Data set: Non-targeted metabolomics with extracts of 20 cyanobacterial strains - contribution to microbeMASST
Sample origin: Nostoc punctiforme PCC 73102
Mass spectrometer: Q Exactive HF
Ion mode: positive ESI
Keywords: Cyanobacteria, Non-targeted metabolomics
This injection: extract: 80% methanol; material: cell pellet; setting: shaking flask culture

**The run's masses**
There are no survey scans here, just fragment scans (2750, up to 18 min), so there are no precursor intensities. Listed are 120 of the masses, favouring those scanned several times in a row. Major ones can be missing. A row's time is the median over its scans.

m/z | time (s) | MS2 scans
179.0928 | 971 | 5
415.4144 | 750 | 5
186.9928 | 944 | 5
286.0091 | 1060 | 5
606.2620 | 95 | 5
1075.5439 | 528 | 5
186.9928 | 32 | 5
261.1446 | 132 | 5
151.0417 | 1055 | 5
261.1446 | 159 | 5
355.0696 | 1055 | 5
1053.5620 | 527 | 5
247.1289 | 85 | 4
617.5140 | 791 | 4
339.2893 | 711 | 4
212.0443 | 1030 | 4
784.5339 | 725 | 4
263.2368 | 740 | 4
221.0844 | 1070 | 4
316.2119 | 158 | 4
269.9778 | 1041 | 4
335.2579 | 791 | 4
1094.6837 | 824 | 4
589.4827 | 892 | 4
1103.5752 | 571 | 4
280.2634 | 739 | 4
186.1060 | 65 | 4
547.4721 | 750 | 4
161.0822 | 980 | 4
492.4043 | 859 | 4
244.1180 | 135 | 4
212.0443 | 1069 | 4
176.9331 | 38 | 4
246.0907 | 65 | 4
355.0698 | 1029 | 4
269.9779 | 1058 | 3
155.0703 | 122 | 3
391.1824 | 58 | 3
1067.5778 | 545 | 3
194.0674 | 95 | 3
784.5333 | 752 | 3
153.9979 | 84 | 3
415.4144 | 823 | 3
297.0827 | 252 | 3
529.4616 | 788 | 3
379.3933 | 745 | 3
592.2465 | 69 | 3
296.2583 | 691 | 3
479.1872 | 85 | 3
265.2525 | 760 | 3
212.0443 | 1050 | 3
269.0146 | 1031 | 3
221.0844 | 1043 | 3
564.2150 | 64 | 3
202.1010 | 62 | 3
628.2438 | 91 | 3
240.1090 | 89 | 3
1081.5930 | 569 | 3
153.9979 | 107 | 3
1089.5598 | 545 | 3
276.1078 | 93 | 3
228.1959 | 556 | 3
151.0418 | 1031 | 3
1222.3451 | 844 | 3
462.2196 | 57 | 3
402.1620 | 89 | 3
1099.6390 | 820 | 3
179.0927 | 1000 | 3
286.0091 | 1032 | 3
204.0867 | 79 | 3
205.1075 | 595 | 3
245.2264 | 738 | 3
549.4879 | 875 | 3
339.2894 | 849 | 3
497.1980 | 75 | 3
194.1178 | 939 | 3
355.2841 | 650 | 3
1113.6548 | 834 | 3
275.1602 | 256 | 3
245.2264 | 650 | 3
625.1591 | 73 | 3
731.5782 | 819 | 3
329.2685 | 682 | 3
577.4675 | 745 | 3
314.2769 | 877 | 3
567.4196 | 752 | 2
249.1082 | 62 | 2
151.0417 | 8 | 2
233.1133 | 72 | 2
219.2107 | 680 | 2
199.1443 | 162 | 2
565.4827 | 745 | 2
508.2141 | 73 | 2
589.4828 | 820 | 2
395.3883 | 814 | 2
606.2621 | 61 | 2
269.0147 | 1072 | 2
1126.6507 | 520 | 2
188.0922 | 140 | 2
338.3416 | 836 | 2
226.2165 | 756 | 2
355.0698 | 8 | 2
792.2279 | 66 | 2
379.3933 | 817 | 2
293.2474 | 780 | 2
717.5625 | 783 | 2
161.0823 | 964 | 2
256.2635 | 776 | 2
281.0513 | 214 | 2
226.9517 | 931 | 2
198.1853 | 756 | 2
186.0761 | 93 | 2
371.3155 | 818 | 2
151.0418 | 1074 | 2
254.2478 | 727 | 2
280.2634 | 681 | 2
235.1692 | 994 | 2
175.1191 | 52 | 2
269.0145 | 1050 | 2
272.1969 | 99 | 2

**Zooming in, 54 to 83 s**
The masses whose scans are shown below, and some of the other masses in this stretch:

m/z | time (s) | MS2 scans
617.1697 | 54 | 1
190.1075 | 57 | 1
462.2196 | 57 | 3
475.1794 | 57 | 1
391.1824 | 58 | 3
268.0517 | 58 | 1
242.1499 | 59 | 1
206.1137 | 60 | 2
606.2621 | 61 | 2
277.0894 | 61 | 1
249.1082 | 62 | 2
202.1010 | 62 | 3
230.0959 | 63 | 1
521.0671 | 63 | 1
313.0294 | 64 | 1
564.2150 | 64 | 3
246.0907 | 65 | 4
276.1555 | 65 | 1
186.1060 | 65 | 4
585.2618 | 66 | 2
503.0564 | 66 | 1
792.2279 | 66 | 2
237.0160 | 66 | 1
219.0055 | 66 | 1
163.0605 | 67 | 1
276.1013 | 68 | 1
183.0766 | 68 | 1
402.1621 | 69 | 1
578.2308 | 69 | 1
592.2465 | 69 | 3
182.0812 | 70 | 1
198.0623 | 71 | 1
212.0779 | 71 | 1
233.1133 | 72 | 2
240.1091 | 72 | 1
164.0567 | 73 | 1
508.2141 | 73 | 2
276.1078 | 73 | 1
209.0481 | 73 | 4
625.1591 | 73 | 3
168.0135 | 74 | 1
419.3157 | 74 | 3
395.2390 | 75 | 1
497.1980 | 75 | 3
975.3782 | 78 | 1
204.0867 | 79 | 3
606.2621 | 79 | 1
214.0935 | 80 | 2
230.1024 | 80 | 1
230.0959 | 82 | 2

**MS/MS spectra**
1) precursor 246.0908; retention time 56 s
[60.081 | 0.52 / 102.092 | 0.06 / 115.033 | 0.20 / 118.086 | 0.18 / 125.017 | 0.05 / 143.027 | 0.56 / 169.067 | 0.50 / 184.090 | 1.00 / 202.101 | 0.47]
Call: Ion formula C9H16N3O3S+; adduct and structure open. Confidence 0.98.
Peak formulas, by exact mass: 202.101 C8H16N3OS+ loss of CO2; 184.090 C8H14N3S+ loss of CH2O3; 169.067 C7H11N3S+•; 143.027 C5H7N2OS+ loss of C4H9NO2; 125.017 C5H5N2S+ loss of C4H11NO3; 118.086 C5H12NO2+ loss of C4H4N2OS; 115.033 C4H7N2S+ loss of C5H9NO3; 102.092 C5H12NO+ loss of C4H4N2O2S; 60.081 C3H10N+ loss of C6H6N2O3S
Chance of each structure for C9H15N3O3S [M+H]+: C[N+](C)(C)C(C(=O)[O-])C(O)c1c[nH]c(=S)[nH]1: 0.28; other: 0.72

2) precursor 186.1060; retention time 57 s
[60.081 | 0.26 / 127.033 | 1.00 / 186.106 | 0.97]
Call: Ion formula C8H16N3S+; adduct and structure open. Confidence 1.00.
Peak formulas, by exact mass: 186.106 precursor; 127.033 C5H7N2S+ loss of C3H9N; 60.081 C3H10N+ loss of C5H6N2S
Chance of each structure for C8H16N3S [M]+: C[N+](C)(C)CCc1c[nH]c(=S)[nH]1: 0.26; other: 0.74

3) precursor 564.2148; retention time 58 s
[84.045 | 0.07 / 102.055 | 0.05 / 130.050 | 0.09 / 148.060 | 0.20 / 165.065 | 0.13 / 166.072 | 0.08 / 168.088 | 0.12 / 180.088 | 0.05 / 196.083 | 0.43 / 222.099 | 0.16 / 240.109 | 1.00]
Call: Neutral losses: C12H20O10 to 240.109. Fragments with one fitting formula: 166.072 C6H8N5O+, 130.050 C5H8NO3+, 102.055 C4H8NO2+, 84.045 C4H6NO+.

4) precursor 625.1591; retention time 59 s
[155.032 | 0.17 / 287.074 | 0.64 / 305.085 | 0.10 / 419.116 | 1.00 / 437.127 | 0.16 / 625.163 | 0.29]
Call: Likely formula C22H34O19 ([M+Na]+, ion C22H34NaO19+). Confidence 0.82.
Peak formulas, by exact mass: 625.163 precursor; 437.127 C15H26NaO13+ loss of C7H8O6; 305.085 C10H18NaO9+; 287.074 C10H16NaO8+; 155.032 C5H8NaO4+
Chance of each structure for C22H34O19 [M+Na]+: Ribocitrin, O=C(O)CCC(CC(=O)O)(OC1OC(CO)C(OC2OC(CO)C(O)C2OC2OC(CO)C(O)C2O)C1O)C(=O)O: 0.46; O=C(O)CCC(CC(=O)O)(OC1OC(CO)C(OC2OC(CO)C(O)C2O)C1OC1OC(CO)C(O)C1O)C(=O)O: 0.18; other: 0.36

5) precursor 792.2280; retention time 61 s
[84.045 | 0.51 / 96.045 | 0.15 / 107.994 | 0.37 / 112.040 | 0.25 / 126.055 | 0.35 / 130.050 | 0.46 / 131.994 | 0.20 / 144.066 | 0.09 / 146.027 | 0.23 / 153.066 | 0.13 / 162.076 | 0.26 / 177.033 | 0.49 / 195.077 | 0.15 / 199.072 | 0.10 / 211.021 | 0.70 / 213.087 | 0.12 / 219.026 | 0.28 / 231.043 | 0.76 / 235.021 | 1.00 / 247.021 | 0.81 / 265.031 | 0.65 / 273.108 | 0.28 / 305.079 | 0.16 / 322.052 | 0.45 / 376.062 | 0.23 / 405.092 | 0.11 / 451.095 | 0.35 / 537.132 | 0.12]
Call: Fragments with one fitting formula: 144.066 C6H10NO3+, 130.050 C5H8NO3+, 126.055 C6H8NO2+, 112.040 C5H6NO2+, 96.045 C5H6NO+, 84.045 C4H6NO+. Commonly read as 84.045 (glutamate or glutamine fragment), though other structures fit.

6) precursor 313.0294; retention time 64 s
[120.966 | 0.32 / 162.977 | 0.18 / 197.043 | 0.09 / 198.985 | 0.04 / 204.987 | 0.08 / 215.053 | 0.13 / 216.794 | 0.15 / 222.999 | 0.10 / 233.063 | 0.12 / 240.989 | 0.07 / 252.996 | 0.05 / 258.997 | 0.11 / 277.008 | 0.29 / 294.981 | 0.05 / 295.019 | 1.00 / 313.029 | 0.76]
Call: Likely formula C7H15O10P ([M+Na]+, ion C7H15NaO10P+). Confidence 0.97. Likely class: Organooxygen compounds.
Peak formulas, by exact mass: 313.029 precursor; 295.019 C7H13NaO9P+ loss of H2O; 233.063 C7H14NaO7+ loss of HPO3; 222.999 C4H9NaO7P+ loss of C3H6O3; 215.053 C7H12NaO6+ loss of H3PO4; 204.987 C4H7NaO6P+ loss of C3H8O4; 162.977 C2H5NaO5P+ loss of C5H10O5
Chance of each structure for C7H15O10P [M+Na]+: Sedoheptulose 7-phosphate, O=C(CO)C(O)C(O)C(O)C(O)COP(=O)(O)O: 0.35; O=P(O)(O)OCC1OC(O)(CO)C(O)C(O)C1O: 0.10; O=P(O)(O)OC1C(O)OC(C(O)CO)C(O)C1O: 0.04; other: 0.51

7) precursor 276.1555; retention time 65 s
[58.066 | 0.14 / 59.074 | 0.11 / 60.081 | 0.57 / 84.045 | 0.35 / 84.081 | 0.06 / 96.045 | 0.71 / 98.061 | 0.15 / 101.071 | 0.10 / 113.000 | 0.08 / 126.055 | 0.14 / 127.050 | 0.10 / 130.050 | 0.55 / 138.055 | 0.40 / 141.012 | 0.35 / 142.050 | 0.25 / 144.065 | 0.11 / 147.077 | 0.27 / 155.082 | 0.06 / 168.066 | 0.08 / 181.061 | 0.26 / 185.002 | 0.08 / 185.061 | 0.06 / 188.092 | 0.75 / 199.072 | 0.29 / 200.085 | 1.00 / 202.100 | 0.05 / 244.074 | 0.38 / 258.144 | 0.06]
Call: Best ion formula, uncertain: C11H22N3O5+. The call may need more than this one scan. Confidence 0.59.
Peak formulas, by exact mass: 199.072 C8H11N2O4+; 188.092 C8H14NO4+ loss of C3H8N2O; 181.061 C8H9N2O3+; 168.066 C8H10NO3+; 155.082 C7H11N2O2+ loss of C4H11NO3; 147.077 C5H11N2O3+ loss of C6H11NO2; 144.065 C6H10NO3+ loss of C5H12N2O2; 142.050 C6H8NO3+ loss of C5H14N2O2; 138.055 C7H8NO2+; 130.050 C5H8NO3+ loss of C6H14N2O2; 127.050 C5H7N2O2+ loss of C6H15NO3; 126.055 C6H8NO2+ loss of C5H14N2O3; 101.071 C4H9N2O+ loss of C7H13NO4; 98.061 C5H8NO+ loss of C6H14N2O4; 96.045 C5H6NO+ loss of C6H16N2O4; 84.081 C5H10N+ loss of C6H12N2O5; 84.045 C4H6NO+ loss of C7H16N2O4; 60.081 C3H10N+; 58.066 C3H8N+

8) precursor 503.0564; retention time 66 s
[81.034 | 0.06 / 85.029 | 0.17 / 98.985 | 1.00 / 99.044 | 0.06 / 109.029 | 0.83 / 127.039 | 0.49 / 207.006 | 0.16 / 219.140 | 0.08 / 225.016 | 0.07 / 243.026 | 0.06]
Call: Tentatively O=P(O)(O)OCC1OC(OC2C(COP(=O)(O)O)OC(O)C(O)C2O)C(O)C(O)C1O or a related isomer (C12H24O17P2, [M+H]+). Confidence 0.50. Likely class: Organooxygen compounds.
Peak formulas, by exact mass: 243.026 C6H12O8P+; 225.016 C6H10O7P+; 207.006 C6H8O6P+; 127.039 C6H7O3+; 109.029 C6H5O2+; 99.044 C5H7O2+; 98.985 H4O4P+; 85.029 C4H5O2+; 81.034 C5H5O+
Chance of each structure for C12H24O17P2 [M+H]+: O=P(O)(O)OCC1OC(OC2C(COP(=O)(O)O)OC(O)C(O)C2O)C(O)C(O)C1O: 0.18; O=P(O)(O)OCC1OC(OC2OC(COP(=O)(O)O)C(O)C(O)C2O)C(O)C(O)C1O: 0.10; O=P(O)(O)OCC1OC(OP(=O)(O)OCC2OC(O)C(O)C(O)C2O)C(O)C(O)C1O: 0.09; O=C(COP(=O)(O)OCC(=O)C(O)C(O)C(O)COP(=O)(O)O)C(O)C(O)C(O)CO: 0.09; O=P(O)(O)OC1C(O)C(O)C(O)C(O)C1OC1C(O)C(O)C(O)C(O)C1OP(=O)(O)O: 0.05; other: 0.49

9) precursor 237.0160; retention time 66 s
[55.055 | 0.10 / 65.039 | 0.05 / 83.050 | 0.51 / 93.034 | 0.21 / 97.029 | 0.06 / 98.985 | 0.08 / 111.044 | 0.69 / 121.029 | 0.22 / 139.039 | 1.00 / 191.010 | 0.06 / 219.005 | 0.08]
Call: Likely formula C7H9O7P ([M+H]+, ion C7H10O7P+). Confidence 0.77.
Peak formulas, by exact mass: 219.005 C7H8O6P+ loss of H2O; 191.010 C6H8O5P+ loss of CH2O2; 139.039 C7H7O3+ loss of H3PO4; 121.029 C7H5O2+; 111.044 C6H7O2+ loss of CH3O5P; 98.985 H4O4P+ loss of C7H6O3; 97.029 C5H5O2+ loss of C2H5O5P; 93.034 C6H5O+ loss of CH5O6P; 83.050 C5H7O+ loss of C2H3O6P; 65.039 C5H5+ loss of C2H5O7P; 55.055 C4H7+ loss of C3H3O7P

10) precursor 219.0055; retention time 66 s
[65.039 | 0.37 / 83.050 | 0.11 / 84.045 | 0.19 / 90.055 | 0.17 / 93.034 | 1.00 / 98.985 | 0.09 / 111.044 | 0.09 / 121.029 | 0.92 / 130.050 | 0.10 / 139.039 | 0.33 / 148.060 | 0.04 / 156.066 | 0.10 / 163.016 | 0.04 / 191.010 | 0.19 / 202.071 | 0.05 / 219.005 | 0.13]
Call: Elutes with scan 9, and the two masses fit one molecule, C7H9O7P, as [M+H]+ there and [M+H-H2O]+ here. That would make the ion C7H8O6P+.
Peak formulas, by exact mass: 219.005 precursor; 191.010 C6H8O5P+ loss of CO; 163.016 C5H8O4P+ loss of C2O2; 139.039 C7H7O3+ loss of HPO3; 121.029 C7H5O2+ loss of H3PO4; 111.044 C6H7O2+ loss of CHO4P; 98.985 H4O4P+ loss of C7H4O2; 93.034 C6H5O+ loss of CH3O5P; 83.050 C5H7O+ loss of C2HO5P; 65.039 C5H5+ loss of C2H3O6P

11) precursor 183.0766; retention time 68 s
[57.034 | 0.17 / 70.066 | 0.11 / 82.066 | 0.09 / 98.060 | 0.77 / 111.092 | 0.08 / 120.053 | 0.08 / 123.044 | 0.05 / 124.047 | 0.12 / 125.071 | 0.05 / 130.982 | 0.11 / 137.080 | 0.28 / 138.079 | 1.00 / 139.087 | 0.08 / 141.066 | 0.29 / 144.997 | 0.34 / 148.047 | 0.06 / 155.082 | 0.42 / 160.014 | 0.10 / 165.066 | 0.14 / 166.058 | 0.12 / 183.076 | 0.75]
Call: Ion formula C8H11N2O3+; adduct and structure open. Confidence 0.98.
Peak formulas, by exact mass: 183.076 precursor; 165.066 C8H9N2O2+ loss of H2O; 155.082 C7H11N2O2+ loss of CO; 141.066 C6H9N2O2+ loss of C2H2O; 139.087 C7H11N2O+ loss of CO2; 138.079 C7H10N2O+•; 125.071 C6H9N2O+ loss of C2H2O2; 123.044 C7H7O2+ loss of CH4N2O; 111.092 C6H11N2+ loss of C2O3; 98.060 C5H8NO+ loss of C3H3NO2; 82.066 C5H8N+ loss of C3H3NO3; 70.066 C4H8N+ loss of C4H3NO3; 57.034 C3H5O+ loss of C5H6N2O2

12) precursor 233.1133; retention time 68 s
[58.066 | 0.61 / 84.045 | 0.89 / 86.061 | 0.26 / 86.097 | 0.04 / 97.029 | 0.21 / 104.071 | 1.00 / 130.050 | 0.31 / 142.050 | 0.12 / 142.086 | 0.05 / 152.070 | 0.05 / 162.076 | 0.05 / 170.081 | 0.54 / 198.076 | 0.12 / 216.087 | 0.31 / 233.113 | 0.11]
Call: Likely formula C9H16N2O5 ([M+H]+, ion C9H17N2O5+). Confidence 0.97.
Peak formulas, by exact mass: 233.113 precursor; 216.087 C9H14NO5+ loss of NH3; 198.076 C9H12NO4+ loss of H2O + NH3; 170.081 C8H12NO3+ loss of CH5NO2; 162.076 C6H12NO4+ loss of C3H5NO; 152.070 C8H10NO2+; 142.086 C7H12NO2+ loss of C2H5NO3; 142.050 C6H8NO3+ loss of C3H9NO2; 130.050 C5H8NO3+ loss of C4H9NO2; 104.071 C4H10NO2+ loss of C5H7NO3; 97.029 C5H5O2+ loss of C4H12N2O3; 86.097 C5H12N+ loss of C4H5NO5; 86.061 C4H8NO+ loss of C5H9NO4; 84.045 C4H6NO+ loss of C5H11NO4; 58.066 C3H8N+ loss of C6H9NO5
Chance of each structure for C9H16N2O5 [M+H]+: gamma-Glutamyl-2-aminobutyric acid, CCC(NC(=O)CCC(N)C(=O)O)C(=O)O: 0.18; other: 0.82

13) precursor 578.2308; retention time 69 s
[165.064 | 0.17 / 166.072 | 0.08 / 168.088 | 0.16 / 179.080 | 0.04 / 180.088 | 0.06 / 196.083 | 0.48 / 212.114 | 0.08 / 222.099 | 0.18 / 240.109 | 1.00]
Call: Fragments with one fitting formula: 168.088 C6H10N5O+, 166.072 C6H8N5O+.

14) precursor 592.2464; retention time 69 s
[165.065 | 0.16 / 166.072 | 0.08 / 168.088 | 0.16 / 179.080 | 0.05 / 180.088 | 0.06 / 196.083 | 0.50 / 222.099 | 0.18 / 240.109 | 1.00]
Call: Fragments with one fitting formula: 168.088 C6H10N5O+, 166.072 C6H8N5O+.

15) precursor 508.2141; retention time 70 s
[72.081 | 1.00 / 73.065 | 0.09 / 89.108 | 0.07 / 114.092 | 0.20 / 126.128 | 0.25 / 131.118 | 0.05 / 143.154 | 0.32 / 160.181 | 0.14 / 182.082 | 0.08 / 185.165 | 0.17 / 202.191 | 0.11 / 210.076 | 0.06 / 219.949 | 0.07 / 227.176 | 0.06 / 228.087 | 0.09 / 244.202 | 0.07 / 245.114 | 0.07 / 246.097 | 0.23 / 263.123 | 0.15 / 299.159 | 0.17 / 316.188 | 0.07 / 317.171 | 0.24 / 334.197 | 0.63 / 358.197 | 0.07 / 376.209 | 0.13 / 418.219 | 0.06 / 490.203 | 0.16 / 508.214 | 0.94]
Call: Fragments with one fitting formula: 160.181 C8H22N3+, 143.154 C8H19N2+, 131.118 C6H15N2O+, 126.128 C8H16N+, 114.092 C6H12NO+, 89.108 C4H13N2+, 73.065 C4H9O+, 72.081 C4H10N+.

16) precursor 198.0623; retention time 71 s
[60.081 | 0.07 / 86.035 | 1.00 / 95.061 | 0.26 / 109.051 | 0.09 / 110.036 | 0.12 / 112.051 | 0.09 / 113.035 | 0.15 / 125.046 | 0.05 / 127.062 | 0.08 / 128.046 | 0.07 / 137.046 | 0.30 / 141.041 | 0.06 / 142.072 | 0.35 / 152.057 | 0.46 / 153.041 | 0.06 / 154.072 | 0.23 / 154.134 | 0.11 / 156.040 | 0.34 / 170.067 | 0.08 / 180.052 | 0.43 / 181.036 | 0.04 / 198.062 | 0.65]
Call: Ion formula C6H8N5O3+; adduct and structure open. Confidence 1.00.
Peak formulas, by exact mass: 198.062 precursor; 181.036 C6H5N4O3+ loss of NH3; 180.052 C6H6N5O2+ loss of H2O; 170.067 C5H8N5O2+ loss of CO; 156.040 C5H6N3O3+ loss of CH2N2; 154.072 C5H8N5O+ loss of CO2; 153.041 C5H5N4O2+ loss of CH3NO; 152.057 C5H6N5O+ loss of CH2O2; 141.041 C4H5N4O2+ loss of C2H3NO; 137.046 C5H5N4O+ loss of CH3NO2; 128.046 C4H6N3O2+ loss of C2H2N2O; 127.062 C4H7N4O+ loss of C2HNO2; 125.046 C4H5N4O+ loss of C2H3NO2; 113.035 C4H5N2O2+ loss of C2H3N3O; 112.051 C4H6N3O+ loss of C2H2N2O2; 110.036 C4H4N3O+ loss of C2H4N2O2; 109.051 C4H5N4+ loss of C2H3NO3; 95.061 C5H7N2+ loss of CHN3O3
Chance of each structure for C6H7N5O3 [M+H]+: CN1C(=O)NC2=NNC=NC2(O)C1=O: 0.21; Nc1nc2c(c(=O)[nH]1)NC(=O)C(O)N2 (in silico): 0.07; 2-amino-4-hydroxy-9-methyl-1H-purine-6,8-dione, CN1C(=O)N=C2C(=O)NC(N)=NC21O: 0.04; other: 0.68

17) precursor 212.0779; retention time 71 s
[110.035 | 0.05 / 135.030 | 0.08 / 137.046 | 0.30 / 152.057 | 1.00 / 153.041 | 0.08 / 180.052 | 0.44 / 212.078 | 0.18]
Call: Likely formula C7H9N5O3 ([M+H]+, ion C7H10N5O3+). Confidence 0.97.
Peak formulas, by exact mass: 212.078 precursor; 180.052 C6H6N5O2+ loss of CH4O; 153.041 C5H5N4O2+ loss of C2H5NO; 152.057 C5H6N5O+ loss of C2H4O2; 137.046 C5H5N4O+ loss of C2H5NO2; 135.030 C5H3N4O+ loss of C2H7NO2; 110.035 C4H4N3O+ loss of C3H6N2O2

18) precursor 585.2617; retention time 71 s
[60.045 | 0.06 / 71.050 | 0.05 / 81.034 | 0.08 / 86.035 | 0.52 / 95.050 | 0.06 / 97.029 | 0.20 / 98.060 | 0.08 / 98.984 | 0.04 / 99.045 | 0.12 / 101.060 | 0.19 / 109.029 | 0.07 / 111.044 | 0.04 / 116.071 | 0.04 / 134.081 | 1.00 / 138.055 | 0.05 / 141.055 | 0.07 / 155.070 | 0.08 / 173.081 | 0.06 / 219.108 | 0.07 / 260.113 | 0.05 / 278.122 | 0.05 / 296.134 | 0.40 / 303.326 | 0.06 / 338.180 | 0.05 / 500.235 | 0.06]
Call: Ranked ion formulas (unconfirmed): C22H41N4O14+, score 0.30. Fragments with one fitting formula: 155.070 C8H11O3+, 141.055 C7H9O3+, 134.081 C5H12NO3+, 109.029 C6H5O2+, 101.060 C5H9O2+, 99.045 C5H7O2+, 98.060 C5H8NO+, 97.029 C5H5O2+, 95.050 C6H7O+, 81.034 C5H5O+, 71.050 C4H7O+.

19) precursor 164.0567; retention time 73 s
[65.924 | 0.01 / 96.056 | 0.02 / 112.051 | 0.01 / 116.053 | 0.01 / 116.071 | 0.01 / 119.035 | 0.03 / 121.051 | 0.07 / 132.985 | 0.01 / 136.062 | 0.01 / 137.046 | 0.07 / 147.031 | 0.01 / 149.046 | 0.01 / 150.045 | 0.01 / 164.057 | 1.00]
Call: [M+H]+ of C6H5N5O, probably Pterin, Nc1nc(O)c2nccnc2n1. Confidence 0.81.
Peak formulas, by exact mass: 164.057 precursor; 137.046 C5H5N4O+ loss of HCN; 136.062 C5H6N5+ loss of CO; 121.051 C5H5N4+ loss of HNCO; 119.035 C5H3N4+ loss of CH3NO; 96.056 C4H6N3+ loss of C2N2O
Chance of each structure for C6H5N5O [M+H]+: Pterin, Nc1nc(O)c2nccnc2n1: 0.81; other: 0.19

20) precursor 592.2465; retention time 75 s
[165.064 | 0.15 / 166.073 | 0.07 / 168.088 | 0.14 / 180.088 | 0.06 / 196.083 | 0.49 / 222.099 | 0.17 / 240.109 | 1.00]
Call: Fragments with one fitting formula: 168.088 C6H10N5O+, 166.073 C6H8N5O+.

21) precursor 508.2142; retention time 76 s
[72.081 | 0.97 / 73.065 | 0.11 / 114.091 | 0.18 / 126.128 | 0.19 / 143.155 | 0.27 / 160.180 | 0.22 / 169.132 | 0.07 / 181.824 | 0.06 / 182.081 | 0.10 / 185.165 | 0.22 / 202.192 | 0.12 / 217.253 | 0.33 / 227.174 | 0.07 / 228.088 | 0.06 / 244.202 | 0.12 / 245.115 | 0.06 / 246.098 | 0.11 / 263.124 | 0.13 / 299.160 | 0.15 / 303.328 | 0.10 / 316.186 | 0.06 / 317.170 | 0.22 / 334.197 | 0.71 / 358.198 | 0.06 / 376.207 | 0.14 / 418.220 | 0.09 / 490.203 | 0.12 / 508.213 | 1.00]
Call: Fragments with one fitting formula: 143.155 C8H19N2+, 126.128 C8H16N+, 114.091 C6H12NO+, 73.065 C4H9O+, 72.081 C4H10N+.

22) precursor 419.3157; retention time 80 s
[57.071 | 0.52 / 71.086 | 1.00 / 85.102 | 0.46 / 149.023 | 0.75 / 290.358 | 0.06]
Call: Fragments with one fitting formula: 149.023 C8H5O3+, 85.102 C6H13+, 71.086 C5H11+. Commonly read as 149.023 (phthalate), though other structures fit.

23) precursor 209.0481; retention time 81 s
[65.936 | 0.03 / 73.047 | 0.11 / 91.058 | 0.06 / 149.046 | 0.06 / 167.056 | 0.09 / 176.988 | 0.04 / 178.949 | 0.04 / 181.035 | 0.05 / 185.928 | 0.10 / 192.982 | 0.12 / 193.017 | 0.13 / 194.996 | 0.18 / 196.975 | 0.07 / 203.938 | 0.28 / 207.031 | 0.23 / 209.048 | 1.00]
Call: Reads as siloxane background ion. This scan alone may not settle the call. Confidence 0.93.

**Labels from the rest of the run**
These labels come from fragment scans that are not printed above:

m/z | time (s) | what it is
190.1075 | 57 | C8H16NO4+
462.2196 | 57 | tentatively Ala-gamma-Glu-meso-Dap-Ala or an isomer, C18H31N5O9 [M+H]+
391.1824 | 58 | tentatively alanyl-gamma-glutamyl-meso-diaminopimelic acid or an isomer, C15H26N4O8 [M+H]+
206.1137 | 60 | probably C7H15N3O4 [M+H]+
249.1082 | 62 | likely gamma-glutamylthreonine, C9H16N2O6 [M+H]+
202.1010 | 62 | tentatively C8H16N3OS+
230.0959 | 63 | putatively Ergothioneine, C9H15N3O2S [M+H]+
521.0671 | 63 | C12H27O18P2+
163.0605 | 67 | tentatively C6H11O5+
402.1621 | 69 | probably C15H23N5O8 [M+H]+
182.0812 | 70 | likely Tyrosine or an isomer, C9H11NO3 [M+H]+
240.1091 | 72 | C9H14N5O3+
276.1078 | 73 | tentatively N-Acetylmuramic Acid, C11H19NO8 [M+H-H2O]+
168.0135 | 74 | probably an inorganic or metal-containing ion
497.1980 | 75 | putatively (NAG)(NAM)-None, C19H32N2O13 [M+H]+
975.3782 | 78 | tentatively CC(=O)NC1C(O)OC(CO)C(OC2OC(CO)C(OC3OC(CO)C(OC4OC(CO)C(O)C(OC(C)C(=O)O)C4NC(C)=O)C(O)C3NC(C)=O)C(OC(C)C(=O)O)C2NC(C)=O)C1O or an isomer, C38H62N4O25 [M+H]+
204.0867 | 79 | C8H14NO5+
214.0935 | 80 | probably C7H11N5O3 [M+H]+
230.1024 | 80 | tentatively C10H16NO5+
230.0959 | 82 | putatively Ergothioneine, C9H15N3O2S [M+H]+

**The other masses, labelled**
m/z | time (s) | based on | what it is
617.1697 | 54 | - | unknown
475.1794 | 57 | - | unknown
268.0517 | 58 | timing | probably [M+K]+ of the molecule that gives 230.0959 (putatively Ergothioneine)
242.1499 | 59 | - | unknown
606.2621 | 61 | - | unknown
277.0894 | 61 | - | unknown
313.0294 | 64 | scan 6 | probably C7H15O10P [M+Na]+
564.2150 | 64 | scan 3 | unknown
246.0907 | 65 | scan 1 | C9H16N3O3S+
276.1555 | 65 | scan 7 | tentatively C11H22N3O5+
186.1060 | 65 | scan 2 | C8H16N3S+
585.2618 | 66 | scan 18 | unknown
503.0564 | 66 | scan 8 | tentatively O=P(O)(O)OCC1OC(OC2C(COP(=O)(O)O)OC(O)C(O)C2O)C(O)C(O)C1O or an isomer, C12H24O17P2 [M+H]+
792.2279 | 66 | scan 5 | unknown
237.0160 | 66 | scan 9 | probably C7H9O7P [M+H]+
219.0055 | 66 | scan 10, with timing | probably [M+H-H2O]+ of the molecule that gives 237.0160 (C7H9O7P)
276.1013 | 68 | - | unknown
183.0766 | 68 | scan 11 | C8H11N2O3+
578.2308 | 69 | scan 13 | unknown
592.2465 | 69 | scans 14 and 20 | unknown
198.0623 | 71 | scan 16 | C6H8N5O3+
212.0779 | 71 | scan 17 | probably C7H9N5O3 [M+H]+
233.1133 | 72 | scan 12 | probably C9H16N2O5 [M+H]+
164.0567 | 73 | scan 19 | likely Pterin, C6H5N5O [M+H]+
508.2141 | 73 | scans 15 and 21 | unknown
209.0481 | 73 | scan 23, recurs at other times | probably a siloxane background ion (perhaps background, or a peak's tail)
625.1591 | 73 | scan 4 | probably C22H34O19 [M+Na]+
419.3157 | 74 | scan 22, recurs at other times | unknown (perhaps background, or a peak's tail)
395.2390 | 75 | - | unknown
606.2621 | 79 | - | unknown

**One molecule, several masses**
- At 63 s, 2 masses probably come from one molecule, putatively Ergothioneine (C9H15N3O2S): 230.0959 [M+H]+ and 268.0517 [M+K]+.
- At 66 s, 2 masses probably come from one molecule, C7H9O7P: 237.0160 [M+H]+ and 219.0055 [M+H-H2O]+.